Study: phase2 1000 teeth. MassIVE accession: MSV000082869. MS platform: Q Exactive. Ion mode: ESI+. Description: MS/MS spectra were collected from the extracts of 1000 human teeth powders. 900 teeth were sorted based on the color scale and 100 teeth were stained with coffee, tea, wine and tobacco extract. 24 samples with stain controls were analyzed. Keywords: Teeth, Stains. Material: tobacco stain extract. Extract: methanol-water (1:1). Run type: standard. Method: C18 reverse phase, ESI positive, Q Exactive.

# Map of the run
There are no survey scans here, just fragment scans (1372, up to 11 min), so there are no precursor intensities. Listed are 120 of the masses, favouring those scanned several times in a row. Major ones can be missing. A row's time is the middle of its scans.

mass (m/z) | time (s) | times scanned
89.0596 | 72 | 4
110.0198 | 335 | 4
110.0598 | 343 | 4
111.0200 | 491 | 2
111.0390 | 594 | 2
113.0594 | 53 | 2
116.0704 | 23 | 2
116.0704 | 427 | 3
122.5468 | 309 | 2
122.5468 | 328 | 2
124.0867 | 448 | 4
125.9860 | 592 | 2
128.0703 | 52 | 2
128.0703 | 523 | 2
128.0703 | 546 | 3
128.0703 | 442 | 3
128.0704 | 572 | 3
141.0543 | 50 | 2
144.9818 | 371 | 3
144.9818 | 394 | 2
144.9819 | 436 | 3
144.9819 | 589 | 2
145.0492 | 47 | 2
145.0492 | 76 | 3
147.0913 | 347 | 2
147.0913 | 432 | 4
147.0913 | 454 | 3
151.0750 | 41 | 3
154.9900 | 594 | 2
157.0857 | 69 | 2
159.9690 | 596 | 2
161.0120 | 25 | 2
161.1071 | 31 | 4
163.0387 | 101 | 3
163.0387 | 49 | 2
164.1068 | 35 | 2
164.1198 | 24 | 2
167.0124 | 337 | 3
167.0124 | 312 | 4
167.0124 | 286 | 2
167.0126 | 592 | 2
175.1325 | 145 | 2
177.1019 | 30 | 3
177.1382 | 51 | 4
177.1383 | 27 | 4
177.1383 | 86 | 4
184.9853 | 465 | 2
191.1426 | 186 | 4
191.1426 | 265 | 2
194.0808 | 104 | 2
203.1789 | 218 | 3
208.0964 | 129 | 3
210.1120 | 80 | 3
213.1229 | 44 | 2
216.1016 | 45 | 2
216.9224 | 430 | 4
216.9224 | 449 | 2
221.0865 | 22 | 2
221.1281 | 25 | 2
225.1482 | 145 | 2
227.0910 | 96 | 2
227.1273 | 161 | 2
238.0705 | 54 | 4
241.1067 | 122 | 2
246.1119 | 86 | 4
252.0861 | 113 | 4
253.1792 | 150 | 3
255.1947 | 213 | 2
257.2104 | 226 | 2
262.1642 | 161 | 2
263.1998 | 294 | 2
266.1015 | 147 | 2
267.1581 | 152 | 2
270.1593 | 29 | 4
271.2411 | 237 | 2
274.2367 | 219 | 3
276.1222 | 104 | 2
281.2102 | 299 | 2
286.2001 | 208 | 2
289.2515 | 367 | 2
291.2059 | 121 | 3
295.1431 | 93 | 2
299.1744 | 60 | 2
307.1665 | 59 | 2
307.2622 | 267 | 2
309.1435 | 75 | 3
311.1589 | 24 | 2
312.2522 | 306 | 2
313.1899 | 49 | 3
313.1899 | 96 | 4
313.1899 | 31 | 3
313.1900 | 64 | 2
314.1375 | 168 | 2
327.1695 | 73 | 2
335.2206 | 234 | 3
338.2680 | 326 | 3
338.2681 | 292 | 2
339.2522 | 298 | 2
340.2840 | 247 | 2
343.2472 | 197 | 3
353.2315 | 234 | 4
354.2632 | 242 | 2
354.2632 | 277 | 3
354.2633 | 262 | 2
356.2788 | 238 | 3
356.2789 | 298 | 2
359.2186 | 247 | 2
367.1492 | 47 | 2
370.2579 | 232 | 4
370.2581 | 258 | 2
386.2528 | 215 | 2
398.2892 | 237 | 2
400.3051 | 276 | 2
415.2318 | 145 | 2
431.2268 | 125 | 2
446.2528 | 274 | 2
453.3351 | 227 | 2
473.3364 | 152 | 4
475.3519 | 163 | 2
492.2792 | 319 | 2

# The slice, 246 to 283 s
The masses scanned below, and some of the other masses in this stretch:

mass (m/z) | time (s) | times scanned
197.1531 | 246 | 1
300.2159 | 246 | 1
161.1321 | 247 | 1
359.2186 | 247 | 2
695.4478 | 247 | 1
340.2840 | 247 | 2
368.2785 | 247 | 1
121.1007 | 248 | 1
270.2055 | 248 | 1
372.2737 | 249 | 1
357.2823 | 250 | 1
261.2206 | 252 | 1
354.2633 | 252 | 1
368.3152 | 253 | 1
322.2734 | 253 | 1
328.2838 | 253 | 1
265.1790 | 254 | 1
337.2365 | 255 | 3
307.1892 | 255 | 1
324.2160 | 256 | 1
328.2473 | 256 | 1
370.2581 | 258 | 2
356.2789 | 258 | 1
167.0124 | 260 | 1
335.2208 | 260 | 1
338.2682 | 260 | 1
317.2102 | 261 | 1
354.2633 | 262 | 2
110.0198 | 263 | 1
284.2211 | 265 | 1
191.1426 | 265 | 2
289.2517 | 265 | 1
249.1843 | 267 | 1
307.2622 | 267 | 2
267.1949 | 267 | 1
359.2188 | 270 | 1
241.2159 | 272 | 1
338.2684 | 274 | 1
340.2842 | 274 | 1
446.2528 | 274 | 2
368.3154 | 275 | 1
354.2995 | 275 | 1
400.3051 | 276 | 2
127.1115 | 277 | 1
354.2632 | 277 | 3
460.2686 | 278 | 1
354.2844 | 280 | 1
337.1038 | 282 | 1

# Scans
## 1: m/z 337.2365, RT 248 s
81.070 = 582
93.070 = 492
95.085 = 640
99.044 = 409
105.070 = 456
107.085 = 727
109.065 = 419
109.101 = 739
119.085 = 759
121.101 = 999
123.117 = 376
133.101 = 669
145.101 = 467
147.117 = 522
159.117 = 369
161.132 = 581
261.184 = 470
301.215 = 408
Composition C20H33O4+; not identified further.
Peak assignments: 81.070 C6H9+; 93.070 C7H9+; 95.085 C7H11+; 99.044 C5H7O2+; 105.070 C8H9+; 107.085 C8H11+; 109.065 C7H9O+; 109.101 C8H13+; 119.085 C9H11+; 121.101 C9H13+; 123.117 C9H15+; 133.101 C10H13+; 145.101 C11H13+; 147.117 C11H15+; 159.117 C12H15+; 161.132 C12H17+; 261.184 C17H25O2+; 301.215 C20H29O2+

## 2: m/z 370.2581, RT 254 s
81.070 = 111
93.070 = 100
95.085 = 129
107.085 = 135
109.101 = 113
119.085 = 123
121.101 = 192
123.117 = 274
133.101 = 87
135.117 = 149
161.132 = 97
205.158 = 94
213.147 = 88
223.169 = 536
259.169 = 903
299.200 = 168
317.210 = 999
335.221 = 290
Composition C20H36NO5+; not identified further.
Peak assignments: 81.070 C6H9+; 93.070 C7H9+; 95.085 C7H11+; 107.085 C8H11+; 109.101 C8H13+; 119.085 C9H11+; 121.101 C9H13+; 123.117 C9H15+; 133.101 C10H13+; 135.117 C10H15+; 161.132 C12H17+; 205.158 C14H21O+; 213.147 C12H21O3+; 223.169 C14H23O2+; 259.169 C17H23O2+; 299.200 C20H27O2+; 317.210 C20H29O3+; 335.221 C20H31O4+

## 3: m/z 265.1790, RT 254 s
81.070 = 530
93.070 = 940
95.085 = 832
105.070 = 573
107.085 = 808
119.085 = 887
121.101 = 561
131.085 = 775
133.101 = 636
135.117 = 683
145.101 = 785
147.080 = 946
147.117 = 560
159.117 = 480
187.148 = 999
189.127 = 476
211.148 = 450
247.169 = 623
Composition C16H25O3+; not identified further.
Peak assignments: 81.070 C6H9+; 93.070 C7H9+; 95.085 C7H11+; 105.070 C8H9+; 107.085 C8H11+; 119.085 C9H11+; 121.101 C9H13+; 131.085 C10H11+; 133.101 C10H13+; 135.117 C10H15+; 145.101 C11H13+; 147.080 C10H11O+; 147.117 C11H15+; 159.117 C12H15+; 187.148 C14H19+; 189.127 C13H17O+; 211.148 C16H19+; 247.169 C16H23O2+

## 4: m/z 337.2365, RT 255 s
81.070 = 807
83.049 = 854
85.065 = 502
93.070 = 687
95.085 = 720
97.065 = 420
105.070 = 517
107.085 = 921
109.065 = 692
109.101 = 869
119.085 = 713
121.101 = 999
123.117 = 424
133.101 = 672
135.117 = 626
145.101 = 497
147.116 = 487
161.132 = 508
Composition C20H33O4+; not identified further.
Peak assignments: 81.070 C6H9+; 83.049 C5H7O+; 85.065 C5H9O+; 93.070 C7H9+; 95.085 C7H11+; 97.065 C6H9O+; 105.070 C8H9+; 107.085 C8H11+; 109.065 C7H9O+; 109.101 C8H13+; 119.085 C9H11+; 121.101 C9H13+; 123.117 C9H15+; 133.101 C10H13+; 135.117 C10H15+; 145.101 C11H13+; 147.116 C11H15+; 161.132 C12H17+

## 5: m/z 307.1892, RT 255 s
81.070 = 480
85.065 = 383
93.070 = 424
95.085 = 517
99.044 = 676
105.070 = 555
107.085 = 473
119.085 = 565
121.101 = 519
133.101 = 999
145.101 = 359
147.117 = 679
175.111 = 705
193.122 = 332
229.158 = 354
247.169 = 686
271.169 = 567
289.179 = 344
Composition C18H27O4+; not identified further.
Peak assignments: 81.070 C6H9+; 85.065 C5H9O+; 93.070 C7H9+; 95.085 C7H11+; 99.044 C5H7O2+; 105.070 C8H9+; 107.085 C8H11+; 119.085 C9H11+; 121.101 C9H13+; 133.101 C10H13+; 145.101 C11H13+; 147.117 C11H15+; 175.111 C12H15O+; 193.122 C12H17O2+; 229.158 C16H21O+; 247.169 C16H23O2+; 271.169 C18H23O2+; 289.179 C18H25O3+

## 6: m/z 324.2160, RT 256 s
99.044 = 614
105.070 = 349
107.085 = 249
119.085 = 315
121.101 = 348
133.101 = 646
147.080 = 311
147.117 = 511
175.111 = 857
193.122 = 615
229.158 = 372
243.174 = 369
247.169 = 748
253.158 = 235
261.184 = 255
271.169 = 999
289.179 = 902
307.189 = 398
C18H30NO4+; most likely C18H26O4 as [M+NH4]+. No structure assigned.
Peak assignments: 99.044 C5H7O2+; 105.070 C8H9+; 107.085 C8H11+; 119.085 C9H11+; 121.101 C9H13+; 133.101 C10H13+; 147.080 C10H11O+; 147.117 C11H15+; 175.111 C12H15O+; 193.122 C12H17O2+; 229.158 C16H21O+; 243.174 C17H23O+; 247.169 C16H23O2+; 253.158 C18H21O+; 261.184 C17H25O2+; 271.169 C18H23O2+; 289.179 C18H25O3+; 307.189 C18H27O4+

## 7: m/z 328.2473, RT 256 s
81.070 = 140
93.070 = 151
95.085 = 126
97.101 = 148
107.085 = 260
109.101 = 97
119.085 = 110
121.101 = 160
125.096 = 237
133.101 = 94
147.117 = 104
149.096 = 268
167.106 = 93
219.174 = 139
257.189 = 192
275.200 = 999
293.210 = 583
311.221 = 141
Composition C18H34NO4+; not identified further.
Peak assignments: 81.070 C6H9+; 93.070 C7H9+; 95.085 C7H11+; 97.101 C7H13+; 107.085 C8H11+; 109.101 C8H13+; 119.085 C9H11+; 121.101 C9H13+; 125.096 C8H13O+; 133.101 C10H13+; 147.117 C11H15+; 149.096 C10H13O+; 167.106 C10H15O2+; 219.174 C15H23O+; 257.189 C18H25O+; 275.200 C18H27O2+; 293.210 C18H29O3+; 311.221 C18H31O4+

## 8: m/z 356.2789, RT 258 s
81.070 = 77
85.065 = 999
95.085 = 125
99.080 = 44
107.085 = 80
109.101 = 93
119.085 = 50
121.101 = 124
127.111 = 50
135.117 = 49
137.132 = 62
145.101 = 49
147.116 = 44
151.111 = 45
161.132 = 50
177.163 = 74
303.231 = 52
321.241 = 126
C20H38NO4+; most likely C20H34O4 as [M+NH4]+. No structure assigned.
Peak assignments: 81.070 C6H9+; 85.065 C5H9O+; 95.085 C7H11+; 99.080 C6H11O+; 107.085 C8H11+; 109.101 C8H13+; 119.085 C9H11+; 121.101 C9H13+; 127.111 C8H15O+; 135.117 C10H15+; 137.132 C10H17+; 145.101 C11H13+; 147.116 C11H15+; 151.111 C10H15O+; 161.132 C12H17+; 177.163 C13H21+; 303.231 C20H31O2+; 321.241 C20H33O3+

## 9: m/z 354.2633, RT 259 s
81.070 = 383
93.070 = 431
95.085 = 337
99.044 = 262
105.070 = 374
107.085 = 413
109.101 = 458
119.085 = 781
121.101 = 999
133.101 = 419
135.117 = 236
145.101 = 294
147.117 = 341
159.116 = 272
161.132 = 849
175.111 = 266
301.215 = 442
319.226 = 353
C20H36NO4+; most likely C20H32O4 as [M+NH4]+. No structure assigned. Likely class: Prenol lipids.
Peak assignments: 81.070 C6H9+; 93.070 C7H9+; 95.085 C7H11+; 99.044 C5H7O2+; 105.070 C8H9+; 107.085 C8H11+; 109.101 C8H13+; 119.085 C9H11+; 121.101 C9H13+; 133.101 C10H13+; 135.117 C10H15+; 145.101 C11H13+; 147.117 C11H15+; 159.116 C12H15+; 161.132 C12H17+; 175.111 C12H15O+; 301.215 C20H29O2+; 319.226 C20H31O3+

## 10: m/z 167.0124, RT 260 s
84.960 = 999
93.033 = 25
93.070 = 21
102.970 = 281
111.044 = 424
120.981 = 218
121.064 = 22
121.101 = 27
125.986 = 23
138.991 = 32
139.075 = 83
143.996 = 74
Reads as calcium adduct ion (CaC5H7N2O2+).

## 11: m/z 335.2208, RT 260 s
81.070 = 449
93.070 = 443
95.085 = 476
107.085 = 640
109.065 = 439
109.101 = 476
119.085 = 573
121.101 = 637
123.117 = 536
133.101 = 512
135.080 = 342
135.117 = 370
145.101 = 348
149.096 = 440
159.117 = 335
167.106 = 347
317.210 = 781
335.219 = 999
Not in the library, but it fragments like Norethandrolone (CCC1(O)CCC2C3CCC4=CC(=O)CCC4C3CCC21C) offset by +31.9898 = +O2. Likely C20H30O4, observed as [M+H]+. The link is tentative.
Peak assignments: 81.070 C6H9+; 93.070 C7H9+; 95.085 C7H11+; 107.085 C8H11+; 109.065 C7H9O+; 109.101 C8H13+; 119.085 C9H11+; 121.101 C9H13+; 123.117 C9H15+; 133.101 C10H13+; 135.080 C9H11O+; 135.117 C10H15+; 145.101 C11H13+; 149.096 C10H13O+; 159.117 C12H15+; 167.106 C10H15O2+; 335.219 C20H31O4+ precursor

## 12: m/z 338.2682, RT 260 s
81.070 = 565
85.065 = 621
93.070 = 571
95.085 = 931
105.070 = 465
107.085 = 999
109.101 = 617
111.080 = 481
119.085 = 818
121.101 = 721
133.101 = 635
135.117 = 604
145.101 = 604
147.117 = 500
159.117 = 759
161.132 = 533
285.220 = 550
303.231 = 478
C20H36NO3+; most likely C20H32O3 as [M+NH4]+. No structure assigned.
Peak assignments: 81.070 C6H9+; 85.065 C5H9O+; 93.070 C7H9+; 95.085 C7H11+; 105.070 C8H9+; 107.085 C8H11+; 109.101 C8H13+; 111.080 C7H11O+; 119.085 C9H11+; 121.101 C9H13+; 133.101 C10H13+; 135.117 C10H15+; 145.101 C11H13+; 147.117 C11H15+; 159.117 C12H15+; 161.132 C12H17+; 303.231 C20H31O2+

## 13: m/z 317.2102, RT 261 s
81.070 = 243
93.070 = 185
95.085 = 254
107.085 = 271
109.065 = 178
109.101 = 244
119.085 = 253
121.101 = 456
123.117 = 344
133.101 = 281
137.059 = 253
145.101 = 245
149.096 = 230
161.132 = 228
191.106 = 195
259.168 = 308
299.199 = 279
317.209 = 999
Appears at about the same time as scan 11, and together they fit one molecule, C20H30O4, as [M+H]+ there and [M+H-H2O]+ here. So this ion is probably C20H29O3+.
Peak assignments: 81.070 C6H9+; 93.070 C7H9+; 95.085 C7H11+; 107.085 C8H11+; 109.065 C7H9O+; 109.101 C8H13+; 119.085 C9H11+; 121.101 C9H13+; 123.117 C9H15+; 133.101 C10H13+; 137.059 C8H9O2+; 145.101 C11H13+; 149.096 C10H13O+; 161.132 C12H17+; 191.106 C12H15O2+; 259.168 C17H23O2+; 299.199 C20H27O2+; 317.209 C20H29O3+ precursor

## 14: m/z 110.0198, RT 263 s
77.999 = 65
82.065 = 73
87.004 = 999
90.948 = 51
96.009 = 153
Likely inorganic or metal-containing ion. This scan alone may not settle the call.

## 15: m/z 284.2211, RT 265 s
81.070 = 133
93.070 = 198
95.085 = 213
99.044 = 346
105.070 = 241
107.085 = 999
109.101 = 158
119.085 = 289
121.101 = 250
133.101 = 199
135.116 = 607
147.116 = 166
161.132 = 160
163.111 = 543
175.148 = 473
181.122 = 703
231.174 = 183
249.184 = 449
C16H30NO3+; most likely C16H26O3 as [M+NH4]+. No structure assigned.
Peak assignments: 81.070 C6H9+; 93.070 C7H9+; 95.085 C7H11+; 99.044 C5H7O2+; 105.070 C8H9+; 107.085 C8H11+; 109.101 C8H13+; 119.085 C9H11+; 121.101 C9H13+; 133.101 C10H13+; 135.116 C10H15+; 147.116 C11H15+; 175.148 C13H19+; 181.122 C11H17O2+; 231.174 C16H23O+; 249.184 C16H25O2+

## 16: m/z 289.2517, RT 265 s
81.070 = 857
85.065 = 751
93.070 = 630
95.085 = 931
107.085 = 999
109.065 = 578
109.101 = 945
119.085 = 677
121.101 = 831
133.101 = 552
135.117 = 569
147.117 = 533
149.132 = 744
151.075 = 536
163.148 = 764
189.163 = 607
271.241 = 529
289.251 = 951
Composition C20H33O+; not identified further.
Peak assignments: 81.070 C6H9+; 85.065 C5H9O+; 93.070 C7H9+; 95.085 C7H11+; 107.085 C8H11+; 109.065 C7H9O+; 109.101 C8H13+; 119.085 C9H11+; 121.101 C9H13+; 133.101 C10H13+; 135.117 C10H15+; 147.117 C11H15+; 149.132 C11H17+; 163.148 C12H19+; 189.163 C14H21+; 271.241 C20H31+; 289.251 C20H33O+ precursor

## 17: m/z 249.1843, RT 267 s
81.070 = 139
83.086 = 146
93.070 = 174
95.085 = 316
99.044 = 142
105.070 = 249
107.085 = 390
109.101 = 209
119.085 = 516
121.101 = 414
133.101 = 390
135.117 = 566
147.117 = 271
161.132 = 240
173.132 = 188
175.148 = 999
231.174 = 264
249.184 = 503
Elutes with scan 15, and together they fit one molecule, C16H26O3, as [M+NH4]+ there and [M+H-H2O]+ here. So this ion is probably C16H25O2+.
Peak assignments: 81.070 C6H9+; 83.086 C6H11+; 93.070 C7H9+; 95.085 C7H11+; 99.044 C5H7O2+; 105.070 C8H9+; 107.085 C8H11+; 109.101 C8H13+; 119.085 C9H11+; 121.101 C9H13+; 133.101 C10H13+; 135.117 C10H15+; 147.117 C11H15+; 161.132 C12H17+; 173.132 C13H17+; 175.148 C13H19+; 231.174 C16H23O+; 249.184 C16H25O2+ precursor

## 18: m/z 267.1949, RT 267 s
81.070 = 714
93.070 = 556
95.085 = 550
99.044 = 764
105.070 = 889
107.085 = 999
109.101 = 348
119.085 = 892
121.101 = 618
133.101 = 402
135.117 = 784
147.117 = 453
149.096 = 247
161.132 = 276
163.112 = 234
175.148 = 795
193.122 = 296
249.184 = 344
Comes out with scan 15, and the two masses fit one molecule, C16H26O3, as [M+NH4]+ there and [M+H]+ here. That would make the ion C16H27O3+.
Peak assignments: 81.070 C6H9+; 93.070 C7H9+; 95.085 C7H11+; 99.044 C5H7O2+; 105.070 C8H9+; 107.085 C8H11+; 109.101 C8H13+; 119.085 C9H11+; 121.101 C9H13+; 133.101 C10H13+; 135.117 C10H15+; 147.117 C11H15+; 149.096 C10H13O+; 161.132 C12H17+; 163.112 C11H15O+; 175.148 C13H19+; 193.122 C12H17O2+; 249.184 C16H25O2+

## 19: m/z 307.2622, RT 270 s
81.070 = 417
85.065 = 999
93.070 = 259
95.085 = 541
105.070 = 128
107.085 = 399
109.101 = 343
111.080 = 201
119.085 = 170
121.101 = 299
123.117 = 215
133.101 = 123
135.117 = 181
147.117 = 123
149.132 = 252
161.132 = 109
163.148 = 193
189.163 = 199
Composition C20H35O2+; not identified further.
Peak assignments: 81.070 C6H9+; 85.065 C5H9O+; 93.070 C7H9+; 95.085 C7H11+; 105.070 C8H9+; 107.085 C8H11+; 109.101 C8H13+; 111.080 C7H11O+; 119.085 C9H11+; 121.101 C9H13+; 123.117 C9H15+; 133.101 C10H13+; 135.117 C10H15+; 147.117 C11H15+; 149.132 C11H17+; 161.132 C12H17+; 163.148 C12H19+; 189.163 C14H21+

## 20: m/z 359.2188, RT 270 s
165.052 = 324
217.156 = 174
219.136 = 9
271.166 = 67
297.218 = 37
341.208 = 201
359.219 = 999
C20H32NaO4+; most likely C20H32O4 as [M+Na]+. No structure assigned.
Peak assignments: 165.052 C7H10NaO3+; 217.156 C13H22NaO+; 271.166 C16H24NaO2+; 297.218 C19H30NaO+; 341.208 C20H30NaO3+; 359.219 C20H32NaO4+ precursor

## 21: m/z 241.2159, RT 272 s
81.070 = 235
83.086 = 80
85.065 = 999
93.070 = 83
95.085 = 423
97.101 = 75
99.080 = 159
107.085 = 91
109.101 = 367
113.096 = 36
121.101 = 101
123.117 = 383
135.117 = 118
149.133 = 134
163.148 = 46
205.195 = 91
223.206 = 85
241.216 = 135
C15H29O2+; most likely C15H28O2 as [M+H]+. No structure assigned.
Peak assignments: 81.070 C6H9+; 83.086 C6H11+; 85.065 C5H9O+; 93.070 C7H9+; 95.085 C7H11+; 97.101 C7H13+; 99.080 C6H11O+; 107.085 C8H11+; 109.101 C8H13+; 121.101 C9H13+; 123.117 C9H15+; 163.148 C12H19+; 205.195 C15H25+; 223.206 C15H27O+; 241.216 C15H29O2+ precursor

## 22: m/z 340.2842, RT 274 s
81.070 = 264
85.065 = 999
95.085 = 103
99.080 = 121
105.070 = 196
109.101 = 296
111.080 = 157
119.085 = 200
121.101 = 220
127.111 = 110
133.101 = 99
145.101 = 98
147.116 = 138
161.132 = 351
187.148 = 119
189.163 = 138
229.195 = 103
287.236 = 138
C20H38NO3+; most likely C20H34O3 as [M+NH4]+. No structure assigned.
Peak assignments: 81.070 C6H9+; 85.065 C5H9O+; 95.085 C7H11+; 99.080 C6H11O+; 105.070 C8H9+; 109.101 C8H13+; 111.080 C7H11O+; 119.085 C9H11+; 121.101 C9H13+; 127.111 C8H15O+; 133.101 C10H13+; 145.101 C11H13+; 147.116 C11H15+; 161.132 C12H17+; 187.148 C14H19+; 229.195 C17H25+; 287.236 C20H31O+

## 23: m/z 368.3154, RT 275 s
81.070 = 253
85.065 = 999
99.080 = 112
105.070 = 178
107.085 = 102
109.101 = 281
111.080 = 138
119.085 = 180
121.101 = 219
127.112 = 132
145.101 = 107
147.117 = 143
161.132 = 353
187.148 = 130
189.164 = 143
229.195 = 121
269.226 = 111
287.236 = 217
Best formula C22H41NO3 as [M+H]+; not identified further.
Peak assignments: 81.070 C6H9+; 85.065 C5H9O+; 99.080 C6H11O+; 105.070 C8H9+; 107.085 C8H11+; 109.101 C8H13+; 111.080 C7H11O+; 119.085 C9H11+; 121.101 C9H13+; 127.112 C8H15O+; 145.101 C11H13+; 147.117 C11H15+; 161.132 C12H17+; 187.148 C14H19+; 189.164 C14H21+; 269.226 C20H29+; 287.236 C20H31O+

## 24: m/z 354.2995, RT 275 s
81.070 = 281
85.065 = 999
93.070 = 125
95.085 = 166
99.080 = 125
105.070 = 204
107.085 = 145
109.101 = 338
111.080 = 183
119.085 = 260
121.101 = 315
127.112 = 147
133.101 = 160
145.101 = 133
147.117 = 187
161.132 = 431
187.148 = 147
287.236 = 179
Composition C21H40NO3+; not identified further.
Peak assignments: 81.070 C6H9+; 85.065 C5H9O+; 93.070 C7H9+; 95.085 C7H11+; 99.080 C6H11O+; 105.070 C8H9+; 107.085 C8H11+; 109.101 C8H13+; 111.080 C7H11O+; 119.085 C9H11+; 121.101 C9H13+; 127.112 C8H15O+; 133.101 C10H13+; 145.101 C11H13+; 147.117 C11H15+; 161.132 C12H17+; 187.148 C14H19+; 287.236 C20H31O+

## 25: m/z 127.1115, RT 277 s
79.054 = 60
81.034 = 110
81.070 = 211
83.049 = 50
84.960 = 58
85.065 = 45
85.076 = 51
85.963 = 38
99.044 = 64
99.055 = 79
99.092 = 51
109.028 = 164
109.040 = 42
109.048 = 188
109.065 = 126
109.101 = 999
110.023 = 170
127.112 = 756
Composition C8H15O+; not identified further.
Peak assignments: 79.054 C6H7+; 81.070 C6H9+; 83.049 C5H7O+; 85.065 C5H9O+; 109.101 C8H13+; 127.112 C8H15O+ precursor

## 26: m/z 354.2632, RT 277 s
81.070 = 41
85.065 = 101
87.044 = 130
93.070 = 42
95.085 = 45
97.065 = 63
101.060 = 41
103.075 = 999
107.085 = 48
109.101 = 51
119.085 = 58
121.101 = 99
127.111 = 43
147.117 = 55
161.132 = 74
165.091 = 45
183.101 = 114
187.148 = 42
C20H36NO4+; most likely C20H32O4 as [M+NH4]+. No structure assigned.
Peak assignments: 81.070 C6H9+; 85.065 C5H9O+; 87.044 C4H7O2+; 93.070 C7H9+; 95.085 C7H11+; 97.065 C6H9O+; 101.060 C5H9O2+; 103.075 C5H11O2+; 107.085 C8H11+; 109.101 C8H13+; 119.085 C9H11+; 121.101 C9H13+; 127.111 C8H15O+; 147.117 C11H15+; 161.132 C12H17+; 165.091 C10H13O2+; 183.101 C10H15O3+; 187.148 C14H19+

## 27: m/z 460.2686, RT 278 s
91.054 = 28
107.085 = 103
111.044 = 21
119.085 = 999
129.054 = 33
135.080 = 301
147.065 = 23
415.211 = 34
Tentative composition C25H35N5NaO2+. This scan alone may not settle the call.
Peak assignments: 107.085 C8H11+; 119.085 C9H11+; 135.080 C9H11O+

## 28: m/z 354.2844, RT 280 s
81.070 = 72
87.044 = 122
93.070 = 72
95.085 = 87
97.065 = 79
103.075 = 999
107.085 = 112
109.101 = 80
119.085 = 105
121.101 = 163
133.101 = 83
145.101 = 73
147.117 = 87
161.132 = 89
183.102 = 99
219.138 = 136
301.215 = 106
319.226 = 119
Tentative composition C17H40NO6+. The call may need more than this one scan.
Peak assignments: 81.070 C6H9+; 87.044 C4H7O2+; 93.070 C7H9+; 95.085 C7H11+; 97.065 C6H9O+; 103.075 C5H11O2+; 107.085 C8H11+; 109.101 C8H13+; 119.085 C9H11+; 121.101 C9H13+; 133.101 C10H13+; 145.101 C11H13+; 147.117 C11H15+; 161.132 C12H17+; 183.102 C10H15O3+
Structure candidates for C17H36O6 [M+NH4]+, most likely first: CCCCOCCOCCOCOCCOCCOCCCC: 0.26; CC(C)COCCOCCOCOCCOCCOCC(C)C: 0.07; something else: 0.67

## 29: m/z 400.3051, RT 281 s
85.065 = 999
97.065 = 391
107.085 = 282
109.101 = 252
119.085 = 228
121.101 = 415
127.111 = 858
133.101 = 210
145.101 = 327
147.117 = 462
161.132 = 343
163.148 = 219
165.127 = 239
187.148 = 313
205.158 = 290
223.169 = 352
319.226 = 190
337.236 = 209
C22H42NO5+; most likely C22H38O5 as [M+NH4]+. No structure assigned.
Peak assignments: 85.065 C5H9O+; 97.065 C6H9O+; 107.085 C8H11+; 109.101 C8H13+; 119.085 C9H11+; 121.101 C9H13+; 127.111 C8H15O+; 133.101 C10H13+; 145.101 C11H13+; 147.117 C11H15+; 161.132 C12H17+; 163.148 C12H19+; 165.127 C11H17O+; 187.148 C14H19+; 205.158 C14H21O+; 223.169 C14H23O2+; 319.226 C20H31O3+; 337.236 C20H33O4+

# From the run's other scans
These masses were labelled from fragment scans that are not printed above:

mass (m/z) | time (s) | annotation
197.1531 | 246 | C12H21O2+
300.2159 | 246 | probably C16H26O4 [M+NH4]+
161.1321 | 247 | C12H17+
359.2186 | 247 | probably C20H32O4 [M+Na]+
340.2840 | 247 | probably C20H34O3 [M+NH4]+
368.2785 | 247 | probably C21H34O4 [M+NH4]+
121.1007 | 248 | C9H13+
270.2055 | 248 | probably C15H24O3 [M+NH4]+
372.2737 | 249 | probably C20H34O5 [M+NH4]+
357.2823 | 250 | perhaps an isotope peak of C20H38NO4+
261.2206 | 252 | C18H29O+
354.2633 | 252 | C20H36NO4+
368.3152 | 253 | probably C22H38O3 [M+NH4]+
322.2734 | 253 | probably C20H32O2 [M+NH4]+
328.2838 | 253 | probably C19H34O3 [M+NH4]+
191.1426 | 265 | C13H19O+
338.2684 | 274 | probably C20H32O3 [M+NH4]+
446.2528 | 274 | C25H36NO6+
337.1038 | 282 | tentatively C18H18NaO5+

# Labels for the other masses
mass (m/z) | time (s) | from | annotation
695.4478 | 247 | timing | probably [2M+Na]+ of the molecule that gives 359.2186 (C20H32O4)
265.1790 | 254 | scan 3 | C16H25O3+
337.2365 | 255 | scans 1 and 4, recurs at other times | C20H33O4+ (perhaps background, or a peak's tail)
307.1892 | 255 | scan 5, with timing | probably [M+H]+ of the molecule that gives 324.2160 (C18H26O4)
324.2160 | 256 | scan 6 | probably C18H26O4 [M+NH4]+
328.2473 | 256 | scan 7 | C18H34NO4+
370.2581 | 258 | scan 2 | C20H36NO5+
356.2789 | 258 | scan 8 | probably C20H34O4 [M+NH4]+
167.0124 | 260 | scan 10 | probably a calcium adduct ion
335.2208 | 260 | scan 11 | probably C20H30O4 [M+H]+
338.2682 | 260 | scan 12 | probably C20H32O3 [M+NH4]+
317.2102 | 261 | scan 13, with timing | probably [M+H-H2O]+ of the molecule that gives 335.2208 (C20H30O4)
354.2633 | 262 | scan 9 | probably C20H32O4 [M+NH4]+
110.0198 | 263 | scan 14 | probably an inorganic or metal-containing ion
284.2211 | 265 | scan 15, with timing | probably [M+NH4]+ of the molecule that gives 267.1949 (C16H26O3)
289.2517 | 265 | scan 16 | C20H33O+
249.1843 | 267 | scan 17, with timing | probably [M+H-H2O]+ of the molecule that gives 267.1949 (C16H26O3)
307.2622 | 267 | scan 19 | C20H35O2+
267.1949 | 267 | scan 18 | probably C16H26O3 [M+H]+
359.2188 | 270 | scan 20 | probably C20H32O4 [M+Na]+
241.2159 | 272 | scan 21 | probably C15H28O2 [M+H]+
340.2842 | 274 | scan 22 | probably C20H34O3 [M+NH4]+
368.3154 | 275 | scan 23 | probably C22H41NO3 [M+H]+
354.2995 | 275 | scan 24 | C21H40NO3+
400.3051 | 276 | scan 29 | probably C22H38O5 [M+NH4]+
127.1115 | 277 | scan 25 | C8H15O+
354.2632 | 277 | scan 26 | probably C20H32O4 [M+NH4]+
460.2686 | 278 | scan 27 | tentatively C25H35N5NaO2+
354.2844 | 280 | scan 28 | tentatively C17H40NO6+

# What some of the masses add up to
- At 247 s, 2 masses probably come from one molecule, C20H32O4: 359.2186 [M+Na]+ and 695.4478 [2M+Na]+.
- At 256 s, 2 masses probably come from one molecule, C18H26O4: 324.2160 [M+NH4]+ and 307.1892 [M+H]+.
- At 260 s, 2 masses probably come from one molecule, C20H30O4: 335.2208 [M+H]+ and 317.2102 [M+H-H2O]+.
- At 267 s, 3 masses probably come from one molecule, C16H26O3: 267.1949 [M+H]+, 284.2211 [M+NH4]+ and 249.1843 [M+H-H2O]+.